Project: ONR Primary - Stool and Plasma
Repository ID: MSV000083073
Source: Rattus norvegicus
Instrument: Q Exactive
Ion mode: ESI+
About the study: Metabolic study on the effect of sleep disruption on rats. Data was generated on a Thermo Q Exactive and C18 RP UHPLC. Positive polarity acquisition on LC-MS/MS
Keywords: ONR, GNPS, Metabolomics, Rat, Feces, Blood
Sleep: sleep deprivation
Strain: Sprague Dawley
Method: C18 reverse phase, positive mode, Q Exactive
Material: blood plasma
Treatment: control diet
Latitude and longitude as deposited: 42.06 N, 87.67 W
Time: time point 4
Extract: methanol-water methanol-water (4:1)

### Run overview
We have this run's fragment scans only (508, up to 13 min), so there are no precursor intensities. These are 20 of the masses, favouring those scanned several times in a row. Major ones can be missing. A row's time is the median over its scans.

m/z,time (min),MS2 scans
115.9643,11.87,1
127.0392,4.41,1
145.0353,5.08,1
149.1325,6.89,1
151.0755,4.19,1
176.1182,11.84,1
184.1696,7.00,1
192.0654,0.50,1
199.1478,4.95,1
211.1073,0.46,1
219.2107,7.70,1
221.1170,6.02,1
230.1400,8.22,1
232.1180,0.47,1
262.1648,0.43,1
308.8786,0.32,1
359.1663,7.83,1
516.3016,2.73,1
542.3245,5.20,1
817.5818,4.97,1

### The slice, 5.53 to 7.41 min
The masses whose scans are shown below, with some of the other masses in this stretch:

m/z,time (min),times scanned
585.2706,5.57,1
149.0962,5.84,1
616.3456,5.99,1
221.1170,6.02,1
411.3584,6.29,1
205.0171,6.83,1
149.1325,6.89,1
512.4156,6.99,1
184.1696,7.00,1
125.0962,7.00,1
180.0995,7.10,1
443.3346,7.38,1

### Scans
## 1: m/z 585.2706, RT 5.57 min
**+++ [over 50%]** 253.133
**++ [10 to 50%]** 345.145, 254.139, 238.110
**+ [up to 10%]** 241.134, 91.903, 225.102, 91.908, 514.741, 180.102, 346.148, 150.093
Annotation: Likely formula C33H36N4O6 ([M+H]+, ion C33H37N4O6+). Class: Tetrapyrroles and derivatives.
Chance of each structure for C33H36N4O6 [M+H]+: C=CC1=C(C)C(=Cc2[nH]c(Cc3[nH]c(C=C4NC(=O)C(C)=C4CCC(=O)O)c(CCC(=O)O)c3C)c(C)c2C=C)NC1=O (0.14); C=CC1=C(C)C(=O)NC1=Cc1[nH]c(Cc2[nH]c(C=C3NC(=O)C(C)=C3CCC(=O)O)c(CCC(=O)O)c2C)c(C=C)c1C (0.07); C=C=c1c(C)c(O)[nH]c1=Cc1[nH]c(Cc2[nH]c(C=c3[nH]c(O)c(C)c3=CCC(=O)O)c(CCC(=O)O)c2C)c(C)c1C=C (0.04); not listed (0.75)
Assigned peaks: 345.145 C18H21N2O5+; 253.133 C16H17N2O+; 241.134 C15H17N2O+; 238.110 C15H14N2O+•

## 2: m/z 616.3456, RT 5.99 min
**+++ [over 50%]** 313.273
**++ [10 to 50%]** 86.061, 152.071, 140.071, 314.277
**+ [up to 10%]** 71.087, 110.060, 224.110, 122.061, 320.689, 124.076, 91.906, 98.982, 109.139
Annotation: Ion formula C27H55NO12P+; adduct and structure open.

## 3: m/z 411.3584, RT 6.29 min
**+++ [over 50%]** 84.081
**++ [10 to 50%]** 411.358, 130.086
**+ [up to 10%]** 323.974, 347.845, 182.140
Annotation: Tentatively the lipid FA 18:1 amide of lysine (C24H46N2O3, [M+H]+).
Assigned peaks: 411.358 precursor; 130.086 C6H12NO2+; 84.081 C5H10N+

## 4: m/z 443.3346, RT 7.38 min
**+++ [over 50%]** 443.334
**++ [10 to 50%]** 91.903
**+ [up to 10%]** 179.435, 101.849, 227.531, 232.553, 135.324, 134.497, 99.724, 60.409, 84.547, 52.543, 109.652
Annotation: Ion formula C23H48NaO6+; adduct and structure open. This ion alone may not settle the call.

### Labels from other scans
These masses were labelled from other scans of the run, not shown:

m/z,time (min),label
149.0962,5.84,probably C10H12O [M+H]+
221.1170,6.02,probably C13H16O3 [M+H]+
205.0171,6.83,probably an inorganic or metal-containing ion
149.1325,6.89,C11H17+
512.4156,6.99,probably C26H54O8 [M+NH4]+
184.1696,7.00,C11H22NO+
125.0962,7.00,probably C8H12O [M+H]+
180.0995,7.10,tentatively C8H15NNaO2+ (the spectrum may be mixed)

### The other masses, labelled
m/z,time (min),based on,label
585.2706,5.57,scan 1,probably C33H36N4O6 [M+H]+
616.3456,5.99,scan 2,probably C27H55NO12P+
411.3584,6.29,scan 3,"tentatively FA 18:1 amide of lysine, C24H46N2O3 [M+H]+"
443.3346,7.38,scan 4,probably C23H48NaO6+